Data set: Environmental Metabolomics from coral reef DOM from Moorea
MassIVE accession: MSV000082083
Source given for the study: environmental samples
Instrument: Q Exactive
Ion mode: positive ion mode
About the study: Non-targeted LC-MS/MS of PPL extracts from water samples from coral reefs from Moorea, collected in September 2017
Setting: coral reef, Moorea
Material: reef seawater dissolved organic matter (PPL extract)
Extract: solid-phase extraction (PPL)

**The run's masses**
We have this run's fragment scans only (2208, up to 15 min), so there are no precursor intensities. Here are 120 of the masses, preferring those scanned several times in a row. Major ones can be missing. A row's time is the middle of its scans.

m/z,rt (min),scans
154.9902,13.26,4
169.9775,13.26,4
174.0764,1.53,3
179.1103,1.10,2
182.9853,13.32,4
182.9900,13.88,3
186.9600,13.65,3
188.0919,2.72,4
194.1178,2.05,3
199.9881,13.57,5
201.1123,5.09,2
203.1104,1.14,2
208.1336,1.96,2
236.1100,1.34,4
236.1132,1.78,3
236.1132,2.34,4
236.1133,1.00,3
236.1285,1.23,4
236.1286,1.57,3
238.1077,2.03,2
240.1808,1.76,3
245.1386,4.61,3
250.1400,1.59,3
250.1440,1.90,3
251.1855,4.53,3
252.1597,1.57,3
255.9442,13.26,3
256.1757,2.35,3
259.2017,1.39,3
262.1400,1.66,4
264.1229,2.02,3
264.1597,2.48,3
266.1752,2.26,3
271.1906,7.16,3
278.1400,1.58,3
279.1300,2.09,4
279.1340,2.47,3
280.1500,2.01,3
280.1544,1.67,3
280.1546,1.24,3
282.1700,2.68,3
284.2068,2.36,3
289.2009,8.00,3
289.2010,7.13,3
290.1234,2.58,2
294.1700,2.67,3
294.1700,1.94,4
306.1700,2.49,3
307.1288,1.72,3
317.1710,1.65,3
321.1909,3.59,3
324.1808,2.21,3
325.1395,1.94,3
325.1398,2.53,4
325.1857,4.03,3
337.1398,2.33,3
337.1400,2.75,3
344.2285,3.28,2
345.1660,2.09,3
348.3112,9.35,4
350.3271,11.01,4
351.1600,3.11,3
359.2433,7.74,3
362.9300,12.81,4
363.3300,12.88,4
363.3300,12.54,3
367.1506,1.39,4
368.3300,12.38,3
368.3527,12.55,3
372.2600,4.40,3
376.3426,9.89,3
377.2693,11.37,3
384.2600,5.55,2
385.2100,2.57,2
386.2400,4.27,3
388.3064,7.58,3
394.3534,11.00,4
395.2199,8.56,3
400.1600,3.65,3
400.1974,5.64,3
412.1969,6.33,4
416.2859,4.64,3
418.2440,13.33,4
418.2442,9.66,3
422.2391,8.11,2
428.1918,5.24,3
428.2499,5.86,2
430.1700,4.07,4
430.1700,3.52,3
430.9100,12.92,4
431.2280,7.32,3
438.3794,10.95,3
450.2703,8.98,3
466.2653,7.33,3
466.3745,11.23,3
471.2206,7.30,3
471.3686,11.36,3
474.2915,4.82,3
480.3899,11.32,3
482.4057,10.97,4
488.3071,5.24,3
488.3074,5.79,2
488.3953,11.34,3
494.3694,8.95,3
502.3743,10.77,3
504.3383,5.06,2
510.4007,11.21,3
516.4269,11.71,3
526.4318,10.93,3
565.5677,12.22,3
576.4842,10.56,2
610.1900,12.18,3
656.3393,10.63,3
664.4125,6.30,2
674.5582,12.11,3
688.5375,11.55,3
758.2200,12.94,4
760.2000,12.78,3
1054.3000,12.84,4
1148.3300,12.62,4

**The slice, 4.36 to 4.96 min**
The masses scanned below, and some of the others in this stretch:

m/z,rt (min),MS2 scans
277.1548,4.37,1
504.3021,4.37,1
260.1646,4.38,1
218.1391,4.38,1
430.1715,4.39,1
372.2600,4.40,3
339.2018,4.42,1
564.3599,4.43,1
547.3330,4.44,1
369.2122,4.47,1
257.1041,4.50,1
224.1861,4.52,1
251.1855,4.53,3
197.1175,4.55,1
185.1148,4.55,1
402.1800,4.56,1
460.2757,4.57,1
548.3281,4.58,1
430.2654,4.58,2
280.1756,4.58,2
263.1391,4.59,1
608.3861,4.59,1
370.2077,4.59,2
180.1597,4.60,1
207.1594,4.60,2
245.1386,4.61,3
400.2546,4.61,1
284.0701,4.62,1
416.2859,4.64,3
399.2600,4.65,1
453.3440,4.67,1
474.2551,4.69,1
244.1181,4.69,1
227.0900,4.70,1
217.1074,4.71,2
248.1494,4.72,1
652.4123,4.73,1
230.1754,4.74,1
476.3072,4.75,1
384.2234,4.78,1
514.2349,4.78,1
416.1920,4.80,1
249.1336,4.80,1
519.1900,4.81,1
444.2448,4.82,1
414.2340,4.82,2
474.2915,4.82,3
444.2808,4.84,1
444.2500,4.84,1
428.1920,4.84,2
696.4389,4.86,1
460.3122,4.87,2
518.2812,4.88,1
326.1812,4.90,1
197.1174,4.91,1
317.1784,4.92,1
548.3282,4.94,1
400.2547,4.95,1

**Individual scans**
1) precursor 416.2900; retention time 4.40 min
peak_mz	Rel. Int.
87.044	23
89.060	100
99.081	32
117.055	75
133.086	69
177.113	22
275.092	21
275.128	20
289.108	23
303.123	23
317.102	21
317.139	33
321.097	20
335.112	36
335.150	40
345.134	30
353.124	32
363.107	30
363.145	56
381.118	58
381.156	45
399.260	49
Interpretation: By mass alone: 133.086 C6H13O3+, 117.055 C5H9O3+, 99.081 C6H11O+, 89.060 C4H9O2+, 87.044 C4H7O2+.

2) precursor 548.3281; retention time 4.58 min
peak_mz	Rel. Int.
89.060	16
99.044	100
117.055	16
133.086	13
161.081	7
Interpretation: C23H50NO13+; most likely C23H46O13 as [M+NH4]+. No structure assigned. (p = 0.96).
Candidates for C23H46O13 [M+NH4]+, with the chance of each: 0.13 O=C(O)CCOCCOCCOCCOCCOCCOCCOCCOCCOCCOCCO; 0.08 O=C(CCOCCOCCOCCOCCOCCOCCOCCOCCOCCO)OCCO (in silico); 0.79 something else
Fragment ions: 89.060 = C4H9O2+; 99.044 = C5H7O2+; 117.055 = C5H9O3+; 133.086 = C6H13O3+; 161.081 = C7H13O4+

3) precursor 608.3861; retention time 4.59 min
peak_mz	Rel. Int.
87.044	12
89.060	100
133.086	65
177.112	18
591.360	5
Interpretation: Level 3: C26H54O14 | [M+NH4]+ | HO-PEG13-OH or isomer | C(O)COCCOCCOCCOCCOCCOCCOCCOCCOCCOCCOCCOCCO.
Fragment ions: 87.044 = C4H7O2+; 89.060 = C4H9O2+; 133.086 = C6H13O3+; 177.112 = C8H17O4+

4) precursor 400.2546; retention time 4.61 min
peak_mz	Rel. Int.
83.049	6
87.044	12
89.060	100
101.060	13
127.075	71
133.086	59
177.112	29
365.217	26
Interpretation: C17H38NO9+; most likely C17H34O9 as [M+NH4]+. No structure assigned. (p = 0.97).
Fragment ions: 83.049 = C5H7O+; 87.044 = C4H7O2+; 89.060 = C4H9O2+; 101.060 = C5H9O2+; 127.075 = C7H11O2+; 133.086 = C6H13O3+; 177.112 = C8H17O4+; 365.217 = C17H33O8+

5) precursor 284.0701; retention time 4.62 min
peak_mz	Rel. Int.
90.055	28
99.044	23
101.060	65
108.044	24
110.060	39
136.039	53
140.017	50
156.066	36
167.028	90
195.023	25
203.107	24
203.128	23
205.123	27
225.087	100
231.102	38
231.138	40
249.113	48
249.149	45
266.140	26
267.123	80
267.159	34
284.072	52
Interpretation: C11H14N3O4S+; most likely C11H13N3O4S as [M+H]+. No structure assigned. (p = 0.90). Likely class: Carboxylic acids and derivatives. A better scan would help confirm this.
Fragment ions: 90.055 = C3H8NO2+; 99.044 = C5H7O2+; 101.060 = C5H9O2+; 108.044 = C6H6NO+; 110.060 = C6H8NO+; 136.039 = C7H6NO2+; 140.017 = C6H6NOS+; 156.066 = C7H10NO3+; 167.028 = C7H7N2OS+; 195.023 = C8H7N2O2S+; 225.087 = C10H13N2O4+; 284.072 = C11H14N3O4S+ precursor

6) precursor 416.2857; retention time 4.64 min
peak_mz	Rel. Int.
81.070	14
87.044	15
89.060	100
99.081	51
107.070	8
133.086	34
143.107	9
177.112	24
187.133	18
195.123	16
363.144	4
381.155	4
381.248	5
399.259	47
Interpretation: C18H42NO9+; most likely C18H38O9 as [M+NH4]+. No structure assigned. (p = 0.98).
Fragment ions: 81.070 = C6H9+; 87.044 = C4H7O2+; 89.060 = C4H9O2+; 99.081 = C6H11O+; 107.070 = C4H11O3+; 133.086 = C6H13O3+; 143.107 = C8H15O2+; 177.112 = C8H17O4+; 187.133 = C10H19O3+; 195.123 = C8H19O5+; 381.248 = C18H37O8+; 399.259 = C18H39O9+

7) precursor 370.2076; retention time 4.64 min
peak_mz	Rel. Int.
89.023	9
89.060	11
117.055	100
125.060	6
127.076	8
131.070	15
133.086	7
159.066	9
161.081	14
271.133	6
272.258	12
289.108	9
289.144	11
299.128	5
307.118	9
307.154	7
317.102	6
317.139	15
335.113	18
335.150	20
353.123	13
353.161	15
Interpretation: C15H32NO9+; most likely C15H28O9 as [M+NH4]+. No structure assigned. (p = 0.95). Likely class: Carboxylic acids and derivatives.
Candidates for C15H28O9 [M+NH4]+, with the chance of each: 0.05 COC(=O)CCOCCOCCOCCOCCOCC(=O)OC; 0.05 COC(=O)COCCOCCOCCOCCOCCOC(C)=O; 0.04 COC(=O)CCOCCOCCOCCOCCOCCC(=O)O; 0.86 something else
Fragment ions: 89.023 = C3H5O3+; 89.060 = C4H9O2+; 117.055 = C5H9O3+; 125.060 = C7H9O2+; 127.076 = C7H11O2+; 131.070 = C6H11O3+; 133.086 = C6H13O3+; 159.066 = C7H11O4+; 161.081 = C7H13O4+

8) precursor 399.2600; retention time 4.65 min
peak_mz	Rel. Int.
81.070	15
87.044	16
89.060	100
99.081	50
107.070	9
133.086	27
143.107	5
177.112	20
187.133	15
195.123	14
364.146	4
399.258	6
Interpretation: Comes out with scan 6, and the two masses fit one molecule, C18H38O9, as [M+NH4]+ there and [M+H]+ here. So this ion is probably C18H39O9+.
Fragment ions: 81.070 = C6H9+; 87.044 = C4H7O2+; 89.060 = C4H9O2+; 99.081 = C6H11O+; 107.070 = C4H11O3+; 133.086 = C6H13O3+; 143.107 = C8H15O2+; 177.112 = C8H17O4+; 187.133 = C10H19O3+; 195.123 = C8H19O5+; 399.258 = C18H39O9+ precursor

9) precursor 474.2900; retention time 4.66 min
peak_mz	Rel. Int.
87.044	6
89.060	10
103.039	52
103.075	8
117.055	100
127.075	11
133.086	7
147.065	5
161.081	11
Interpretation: C20H44NO11+; most likely C20H40O11 as [M+NH4]+. No structure assigned. (p = 0.99).
Fragment ions: 87.044 = C4H7O2+; 89.060 = C4H9O2+; 103.039 = C4H7O3+; 103.075 = C5H11O2+; 117.055 = C5H9O3+; 127.075 = C7H11O2+; 133.086 = C6H13O3+; 147.065 = C6H11O4+; 161.081 = C7H13O4+

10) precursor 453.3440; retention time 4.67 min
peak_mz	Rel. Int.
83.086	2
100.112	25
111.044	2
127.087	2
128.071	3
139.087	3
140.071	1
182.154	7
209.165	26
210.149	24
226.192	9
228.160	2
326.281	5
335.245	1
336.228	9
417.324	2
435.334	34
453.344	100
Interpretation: The ion is C24H45N4O4+. (p = 1.00). Likely class: Lactams.
Fragment ions: 83.086 = C6H11+; 100.112 = C6H14N+; 111.044 = C6H7O2+; 127.087 = C6H11N2O+; 128.071 = C6H10NO2+; 139.087 = C7H11N2O+; 140.071 = C7H10NO2+; 182.154 = C11H20NO+; 209.165 = C12H21N2O+; 210.149 = C12H20NO2+; 226.192 = C12H24N3O+; 228.160 = C12H22NO3+; 326.281 = C18H36N3O2+; 335.245 = C18H31N4O2+; 336.228 = C18H30N3O3+; 435.334 = C24H43N4O3+; 453.344 = C24H45N4O4+ precursor

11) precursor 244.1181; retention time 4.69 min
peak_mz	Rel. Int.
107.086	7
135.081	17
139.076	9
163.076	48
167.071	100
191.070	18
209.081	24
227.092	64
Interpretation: The ion is C11H18NO5+. (p = 1.00).
Fragment ions: 107.086 = C8H11+; 135.081 = C9H11O+; 139.076 = C8H11O2+; 163.076 = C10H11O2+; 167.071 = C9H11O3+; 191.070 = C11H11O3+; 209.081 = C11H13O4+; 227.092 = C11H15O5+

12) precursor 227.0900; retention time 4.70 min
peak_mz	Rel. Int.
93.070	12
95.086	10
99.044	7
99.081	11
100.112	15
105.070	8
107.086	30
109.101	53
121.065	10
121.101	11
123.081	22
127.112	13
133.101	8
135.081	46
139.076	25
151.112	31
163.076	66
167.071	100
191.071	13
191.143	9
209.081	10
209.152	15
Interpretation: By mass alone: 167.071 C9H11O3+, 151.112 C10H15O+, 139.076 C8H11O2+, 135.081 C9H11O+, 127.112 C8H15O+, 123.081 C8H11O+, 121.101 C9H13+, 121.065 C8H9O+, 109.101 C8H13+, 107.086 C8H11+, 105.070 C8H9+, 99.081 C6H11O+, 99.044 C5H7O2+, 95.086 C7H11+, 93.070 C7H9+.

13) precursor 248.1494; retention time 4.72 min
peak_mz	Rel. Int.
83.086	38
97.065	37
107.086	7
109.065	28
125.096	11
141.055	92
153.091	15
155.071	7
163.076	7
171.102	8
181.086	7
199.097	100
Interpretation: C11H22NO5+; most likely C11H18O5 as [M+NH4]+. No structure assigned. (p = 0.99).
Fragment ions: 83.086 = C6H11+; 97.065 = C6H9O+; 107.086 = C8H11+; 109.065 = C7H9O+; 125.096 = C8H13O+; 153.091 = C9H13O2+; 155.071 = C8H11O3+; 163.076 = C10H11O2+; 171.102 = C9H15O3+; 181.086 = C10H13O3+; 199.097 = C10H15O4+

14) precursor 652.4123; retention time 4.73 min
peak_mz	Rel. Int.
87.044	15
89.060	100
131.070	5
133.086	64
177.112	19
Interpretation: C28H58O15, [M+NH4]+: HO-PEG14-OH or an isomer (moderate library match). C(COCCOCCOCCOCCOCCOCCOCCOCCOCCOCCOCCOCCO)OCCO.
Fragment ions: 87.044 = C4H7O2+; 89.060 = C4H9O2+; 131.070 = C6H11O3+; 133.086 = C6H13O3+; 177.112 = C8H17O4+

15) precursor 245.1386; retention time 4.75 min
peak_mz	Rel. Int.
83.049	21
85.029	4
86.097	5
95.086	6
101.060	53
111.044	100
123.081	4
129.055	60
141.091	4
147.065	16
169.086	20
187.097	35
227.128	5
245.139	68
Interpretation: The ion is C12H21O5+. (p = 0.99).
Fragment ions: 83.049 = C5H7O+; 85.029 = C4H5O2+; 95.086 = C7H11+; 101.060 = C5H9O2+; 111.044 = C6H7O2+; 123.081 = C8H11O+; 129.055 = C6H9O3+; 141.091 = C8H13O2+; 147.065 = C6H11O4+; 169.086 = C9H13O3+; 187.097 = C9H15O4+; 227.128 = C12H19O4+; 245.139 = C12H21O5+ precursor

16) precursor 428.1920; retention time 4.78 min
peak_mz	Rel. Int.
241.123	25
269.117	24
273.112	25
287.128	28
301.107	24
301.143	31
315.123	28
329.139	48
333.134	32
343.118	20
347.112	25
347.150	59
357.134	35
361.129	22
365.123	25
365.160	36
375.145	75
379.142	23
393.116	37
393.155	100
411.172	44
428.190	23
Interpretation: C20H30NO9+; most likely C20H26O9 as [M+NH4]+. No structure assigned. (p = 0.97).
Fragment ions: 269.117 = C17H17O3+; 287.128 = C17H19O4+; 301.107 = C17H17O5+; 301.143 = C18H21O4+; 315.123 = C18H19O5+; 329.139 = C19H21O5+; 333.134 = C18H21O6+; 343.118 = C19H19O6+; 347.112 = C18H19O7+; 347.150 = C19H23O6+; 357.134 = C20H21O6+; 361.129 = C19H21O7+; 365.123 = C18H21O8+; 365.160 = C19H25O7+; 375.145 = C20H23O7+; 393.155 = C20H25O8+; 428.190 = C20H30NO9+ precursor

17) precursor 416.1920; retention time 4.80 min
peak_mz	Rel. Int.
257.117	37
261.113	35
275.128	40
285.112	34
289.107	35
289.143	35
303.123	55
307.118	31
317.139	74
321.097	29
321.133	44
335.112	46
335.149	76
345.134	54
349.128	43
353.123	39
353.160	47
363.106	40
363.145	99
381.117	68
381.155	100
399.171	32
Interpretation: C19H30NO9+; most likely C19H26O9 as [M+NH4]+. No structure assigned. (p = 0.99).
Fragment ions: 257.117 = C16H17O3+; 275.128 = C16H19O4+; 285.112 = C17H17O4+; 289.107 = C16H17O5+; 289.143 = C17H21O4+; 303.123 = C17H19O5+; 307.118 = C16H19O6+; 317.139 = C18H21O5+; 321.097 = C16H17O7+; 321.133 = C17H21O6+; 335.112 = C17H19O7+; 335.149 = C18H23O6+; 345.134 = C19H21O6+; 349.128 = C18H21O7+; 353.123 = C17H21O8+; 353.160 = C18H25O7+; 363.145 = C19H23O7+; 381.155 = C19H25O8+

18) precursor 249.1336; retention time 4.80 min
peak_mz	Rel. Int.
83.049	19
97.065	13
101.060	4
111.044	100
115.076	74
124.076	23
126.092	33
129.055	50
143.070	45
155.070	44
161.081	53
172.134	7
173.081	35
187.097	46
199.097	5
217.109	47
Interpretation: C11H21O6+; most likely C11H20O6 as [M+H]+. No structure assigned. (p = 0.98).
Candidates for C11H20O6 [M+H]+, with the chance of each: 0.13 6-O-[2-(2-hydroxyethoxy)ethyl] 1-O-methyl hexanedioate, COC(=O)CCCCC(=O)OCCOCCO (in silico); 0.04 O=C(O)CCCCCC(=O)OCCOCCO (in silico); 0.83 something else
Fragment ions: 83.049 = C5H7O+; 97.065 = C6H9O+; 101.060 = C5H9O2+; 111.044 = C6H7O2+; 115.076 = C6H11O2+; 129.055 = C6H9O3+; 143.070 = C7H11O3+; 155.070 = C8H11O3+; 161.081 = C7H13O4+; 173.081 = C8H13O4+; 187.097 = C9H15O4+; 199.097 = C10H15O4+

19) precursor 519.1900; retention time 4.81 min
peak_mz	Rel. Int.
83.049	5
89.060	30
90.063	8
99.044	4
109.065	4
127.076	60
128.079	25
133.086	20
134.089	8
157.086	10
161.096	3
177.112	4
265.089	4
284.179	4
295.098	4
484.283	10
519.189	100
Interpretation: By mass alone: 157.086 C8H13O3+, 133.086 C6H13O3+, 127.076 C7H11O2+, 109.065 C7H9O+, 99.044 C5H7O2+, 89.060 C4H9O2+, 83.049 C5H7O+.

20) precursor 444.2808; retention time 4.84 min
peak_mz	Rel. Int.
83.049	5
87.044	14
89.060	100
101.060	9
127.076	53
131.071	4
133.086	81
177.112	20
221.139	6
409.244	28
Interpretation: C19H42NO10+; most likely C19H38O10 as [M+NH4]+. No structure assigned. (p = 0.89).
Fragment ions: 83.049 = C5H7O+; 87.044 = C4H7O2+; 89.060 = C4H9O2+; 101.060 = C5H9O2+; 127.076 = C7H11O2+; 131.071 = C6H11O3+; 133.086 = C6H13O3+; 177.112 = C8H17O4+; 221.139 = C10H21O5+; 409.244 = C19H37O9+

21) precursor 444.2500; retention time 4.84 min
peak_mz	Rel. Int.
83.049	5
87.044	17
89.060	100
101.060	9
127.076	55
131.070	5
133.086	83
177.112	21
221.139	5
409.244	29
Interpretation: By mass alone: 133.086 C6H13O3+, 127.076 C7H11O2+, 101.060 C5H9O2+, 89.060 C4H9O2+, 87.044 C4H7O2+.

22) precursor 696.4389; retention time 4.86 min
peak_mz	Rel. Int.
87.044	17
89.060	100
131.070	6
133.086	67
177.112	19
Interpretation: [M+NH4]+ of C30H62O16, probably HO-PEG15-OH, OCCOCCOCCOCCOCCOCCOCCOCCOCCOCCOCCOCCOCCOCCOCCO. (p = 0.89). Likely class: Organooxygen compounds.
Candidates for C30H62O16 [M+NH4]+, with the chance of each: 0.89 HO-PEG15-OH, OCCOCCOCCOCCOCCOCCOCCOCCOCCOCCOCCOCCOCCOCCOCCO; 0.11 something else
Fragment ions: 87.044 = C4H7O2+; 89.060 = C4H9O2+ (piece *CCOCCO); 131.070 = C6H11O3+; 133.086 = C6H13O3+ (piece *CCOCCOCCO); 177.112 = C8H17O4+ (piece *CCOCCOCCOCCO)

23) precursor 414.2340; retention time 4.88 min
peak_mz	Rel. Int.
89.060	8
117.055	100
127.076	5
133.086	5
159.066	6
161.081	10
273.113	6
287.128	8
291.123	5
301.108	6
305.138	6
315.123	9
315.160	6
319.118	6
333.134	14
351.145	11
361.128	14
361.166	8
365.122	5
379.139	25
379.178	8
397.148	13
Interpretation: C17H36NO10+; most likely C17H32O10 as [M+NH4]+. No structure assigned. (p = 0.87). Likely class: Carboxylic acids and derivatives. A better scan would help confirm this.
Fragment ions: 89.060 = C4H9O2+; 117.055 = C5H9O3+; 127.076 = C7H11O2+; 133.086 = C6H13O3+; 159.066 = C7H11O4+; 161.081 = C7H13O4+

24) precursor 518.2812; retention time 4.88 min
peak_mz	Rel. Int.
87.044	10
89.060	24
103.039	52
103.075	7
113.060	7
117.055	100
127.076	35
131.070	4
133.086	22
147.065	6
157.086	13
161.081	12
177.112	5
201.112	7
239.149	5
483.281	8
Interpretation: [M+NH4]+ of C21H40O13; best candidate, uncertain: COC(=O)COCCOCCOCCOCCOCCOCCOCCOCCOCC(=O)O. (p = 0.65). Likely class: Carboxylic acids and derivatives.
Candidates for C21H40O13 [M+NH4]+, with the chance of each: 0.65 COC(=O)COCCOCCOCCOCCOCCOCCOCCOCCOCC(=O)O; 0.35 something else
Fragment ions: 87.044 = C4H7O2+; 89.060 = C4H9O2+; 103.039 = C4H7O3+; 103.075 = C5H11O2+; 113.060 = C6H9O2+; 117.055 = C5H9O3+; 127.076 = C7H11O2+; 131.070 = C6H11O3+; 133.086 = C6H13O3+; 147.065 = C6H11O4+; 157.086 = C8H13O3+; 161.081 = C7H13O4+; 177.112 = C8H17O4+; 201.112 = C10H17O4+; 239.149 = C10H23O6+

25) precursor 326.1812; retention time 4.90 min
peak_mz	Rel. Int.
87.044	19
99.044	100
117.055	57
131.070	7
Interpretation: C13H28NO8+; most likely C13H24O8 as [M+NH4]+. No structure assigned. (p = 0.98). Likely class: Carboxylic acids and derivatives.
Candidates for C13H24O8 [M+NH4]+, with the chance of each: 0.26 COC(=O)CCOCCOCCOCCOCCC(=O)O; 0.16 COC(=O)CCOCCOCCOCCOCC(=O)OC; 0.58 something else
Fragment ions: 87.044 = C4H7O2+; 99.044 = C5H7O2+; 117.055 = C5H9O3+; 131.070 = C6H11O3+

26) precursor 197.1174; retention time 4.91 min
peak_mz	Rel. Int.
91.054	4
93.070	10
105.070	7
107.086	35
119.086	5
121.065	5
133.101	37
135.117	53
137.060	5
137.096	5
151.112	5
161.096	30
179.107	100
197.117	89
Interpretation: C11H16O3, seen as [M+H]+. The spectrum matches Loliolide, CC1(C)CC(O)CC2(C)OC(=O)C=C12 (MSI level 2). Compound class: Benzofurans.
Fragment ions: 91.054 = C7H7+; 93.070 = C7H9+; 105.070 = C8H9+; 107.086 = C8H11+; 119.086 = C9H11+; 121.065 = C8H9O+; 133.101 = C10H13+; 135.117 = C10H15+; 137.060 = C8H9O2+; 137.096 = C9H13O+; 151.112 = C10H15O+; 161.096 = C11H13O+; 179.107 = C11H15O2+; 197.117 = C11H17O3+ precursor

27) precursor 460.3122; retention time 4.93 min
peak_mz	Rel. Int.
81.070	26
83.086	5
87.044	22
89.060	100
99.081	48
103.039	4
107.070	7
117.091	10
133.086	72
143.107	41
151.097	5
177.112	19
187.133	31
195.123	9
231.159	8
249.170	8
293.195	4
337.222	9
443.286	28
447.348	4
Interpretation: C20H46NO10+; most likely C20H42O10 as [M+NH4]+. No structure assigned. (p = 0.99). Likely class: Organooxygen compounds.
Fragment ions: 81.070 = C6H9+; 83.086 = C6H11+; 87.044 = C4H7O2+; 89.060 = C4H9O2+; 99.081 = C6H11O+; 103.039 = C4H7O3+; 107.070 = C4H11O3+; 117.091 = C6H13O2+; 133.086 = C6H13O3+; 143.107 = C8H15O2+; 151.097 = C6H15O4+; 177.112 = C8H17O4+; 187.133 = C10H19O3+; 195.123 = C8H19O5+; 231.159 = C12H23O4+; 249.170 = C12H25O5+; 443.286 = C20H43O10+

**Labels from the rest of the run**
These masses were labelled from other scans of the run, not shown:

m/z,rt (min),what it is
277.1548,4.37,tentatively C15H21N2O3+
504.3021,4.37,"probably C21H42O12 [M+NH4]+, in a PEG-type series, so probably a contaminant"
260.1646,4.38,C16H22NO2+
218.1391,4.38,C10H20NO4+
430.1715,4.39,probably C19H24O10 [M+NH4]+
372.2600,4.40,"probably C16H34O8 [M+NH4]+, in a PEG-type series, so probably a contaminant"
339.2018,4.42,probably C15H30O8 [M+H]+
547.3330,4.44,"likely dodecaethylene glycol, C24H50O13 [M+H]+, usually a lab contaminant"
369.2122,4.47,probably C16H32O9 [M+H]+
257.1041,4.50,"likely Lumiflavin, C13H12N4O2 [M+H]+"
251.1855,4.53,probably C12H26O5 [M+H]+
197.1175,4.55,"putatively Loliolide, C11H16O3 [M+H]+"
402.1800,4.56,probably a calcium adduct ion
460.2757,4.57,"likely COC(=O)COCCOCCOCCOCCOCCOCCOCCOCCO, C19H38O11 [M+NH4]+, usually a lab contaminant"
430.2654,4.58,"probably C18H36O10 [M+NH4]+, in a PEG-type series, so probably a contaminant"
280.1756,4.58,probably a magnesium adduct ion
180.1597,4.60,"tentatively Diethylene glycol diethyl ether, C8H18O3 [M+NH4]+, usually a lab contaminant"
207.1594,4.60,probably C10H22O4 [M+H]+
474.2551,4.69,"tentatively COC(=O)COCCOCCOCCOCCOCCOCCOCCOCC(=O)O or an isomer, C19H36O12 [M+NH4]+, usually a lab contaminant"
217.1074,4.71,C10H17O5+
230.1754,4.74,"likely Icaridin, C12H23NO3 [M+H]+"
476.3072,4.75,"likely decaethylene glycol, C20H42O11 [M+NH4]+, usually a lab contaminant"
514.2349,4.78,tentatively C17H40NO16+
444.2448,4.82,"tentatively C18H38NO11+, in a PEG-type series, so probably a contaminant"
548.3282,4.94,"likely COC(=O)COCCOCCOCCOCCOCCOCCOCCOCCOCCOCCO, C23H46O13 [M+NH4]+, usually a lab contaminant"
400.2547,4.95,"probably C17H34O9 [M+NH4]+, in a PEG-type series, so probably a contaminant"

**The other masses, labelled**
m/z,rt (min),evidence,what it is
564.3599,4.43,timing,"probably [M+NH4]+ of the molecule that gives 547.3330 (likely dodecaethylene glycol), usually a lab contaminant"
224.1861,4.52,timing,probably [M+NH4]+ of the molecule that gives 207.1594 (C10H22O4)
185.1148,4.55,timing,"probably [M+Na]+ of the molecule that gives 180.1597 (tentatively Diethylene glycol diethyl ether), usually a lab contaminant"
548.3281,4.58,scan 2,"probably C23H46O13 [M+NH4]+, in a PEG-type series, so probably a contaminant"
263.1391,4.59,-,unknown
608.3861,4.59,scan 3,"tentatively HO-PEG13-OH or an isomer, C26H54O14 [M+NH4]+, usually a lab contaminant"
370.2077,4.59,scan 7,"probably C15H28O9 [M+NH4]+, in a PEG-type series, so probably a contaminant"
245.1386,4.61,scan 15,C12H21O5+
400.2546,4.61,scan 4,"probably C17H34O9 [M+NH4]+, in a PEG-type series, so probably a contaminant"
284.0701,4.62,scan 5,probably C11H13N3O4S [M+H]+
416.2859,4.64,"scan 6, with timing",probably [M+NH4]+ of the molecule that gives 399.2600 (C18H38O9)
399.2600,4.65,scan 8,probably C18H38O9 [M+H]+
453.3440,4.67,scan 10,C24H45N4O4+
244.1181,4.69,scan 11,C11H18NO5+
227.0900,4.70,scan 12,unknown
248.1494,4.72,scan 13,probably C11H18O5 [M+NH4]+
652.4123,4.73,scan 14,"tentatively HO-PEG14-OH or an isomer, C28H58O15 [M+NH4]+, usually a lab contaminant"
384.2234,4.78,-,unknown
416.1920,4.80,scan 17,probably C19H26O9 [M+NH4]+
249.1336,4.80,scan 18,probably C11H20O6 [M+H]+
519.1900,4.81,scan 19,unknown
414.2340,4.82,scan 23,"probably C17H32O10 [M+NH4]+, in a PEG-type series, so probably a contaminant"
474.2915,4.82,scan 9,"probably C20H40O11 [M+NH4]+, in a PEG-type series, so probably a contaminant"
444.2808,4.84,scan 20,"probably C19H38O10 [M+NH4]+, in a PEG-type series, so probably a contaminant"
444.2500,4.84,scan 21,unknown
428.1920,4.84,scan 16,probably C20H26O9 [M+NH4]+
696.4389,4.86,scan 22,"likely HO-PEG15-OH, C30H62O16 [M+NH4]+, usually a lab contaminant"
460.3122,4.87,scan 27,"probably C20H42O10 [M+NH4]+, in a PEG-type series, so probably a contaminant"
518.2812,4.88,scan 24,"tentatively COC(=O)COCCOCCOCCOCCOCCOCCOCCOCCOCC(=O)O, C21H40O13 [M+NH4]+, usually a lab contaminant"
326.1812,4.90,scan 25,"probably C13H24O8 [M+NH4]+, in a PEG-type series, so probably a contaminant"
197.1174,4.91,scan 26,"putatively Loliolide, C11H16O3 [M+H]+"
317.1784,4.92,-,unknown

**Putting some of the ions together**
- At 4.44 min, 2 masses probably come from one molecule, likely dodecaethylene glycol (C24H50O13), usually a lab contaminant: 547.3330 [M+H]+ and 564.3599 [M+NH4]+.
- At 4.60 min, 2 masses probably come from one molecule, tentatively Diethylene glycol diethyl ether (C8H18O3), usually a lab contaminant: 180.1597 [M+NH4]+ and 185.1148 [M+Na]+.
- At 4.60 min, 2 masses probably come from one molecule, C10H22O4: 207.1594 [M+H]+ and 224.1861 [M+NH4]+.
- At 4.65 min, 2 masses probably come from one molecule, C18H38O9: 399.2600 [M+H]+ and 416.2859 [M+NH4]+.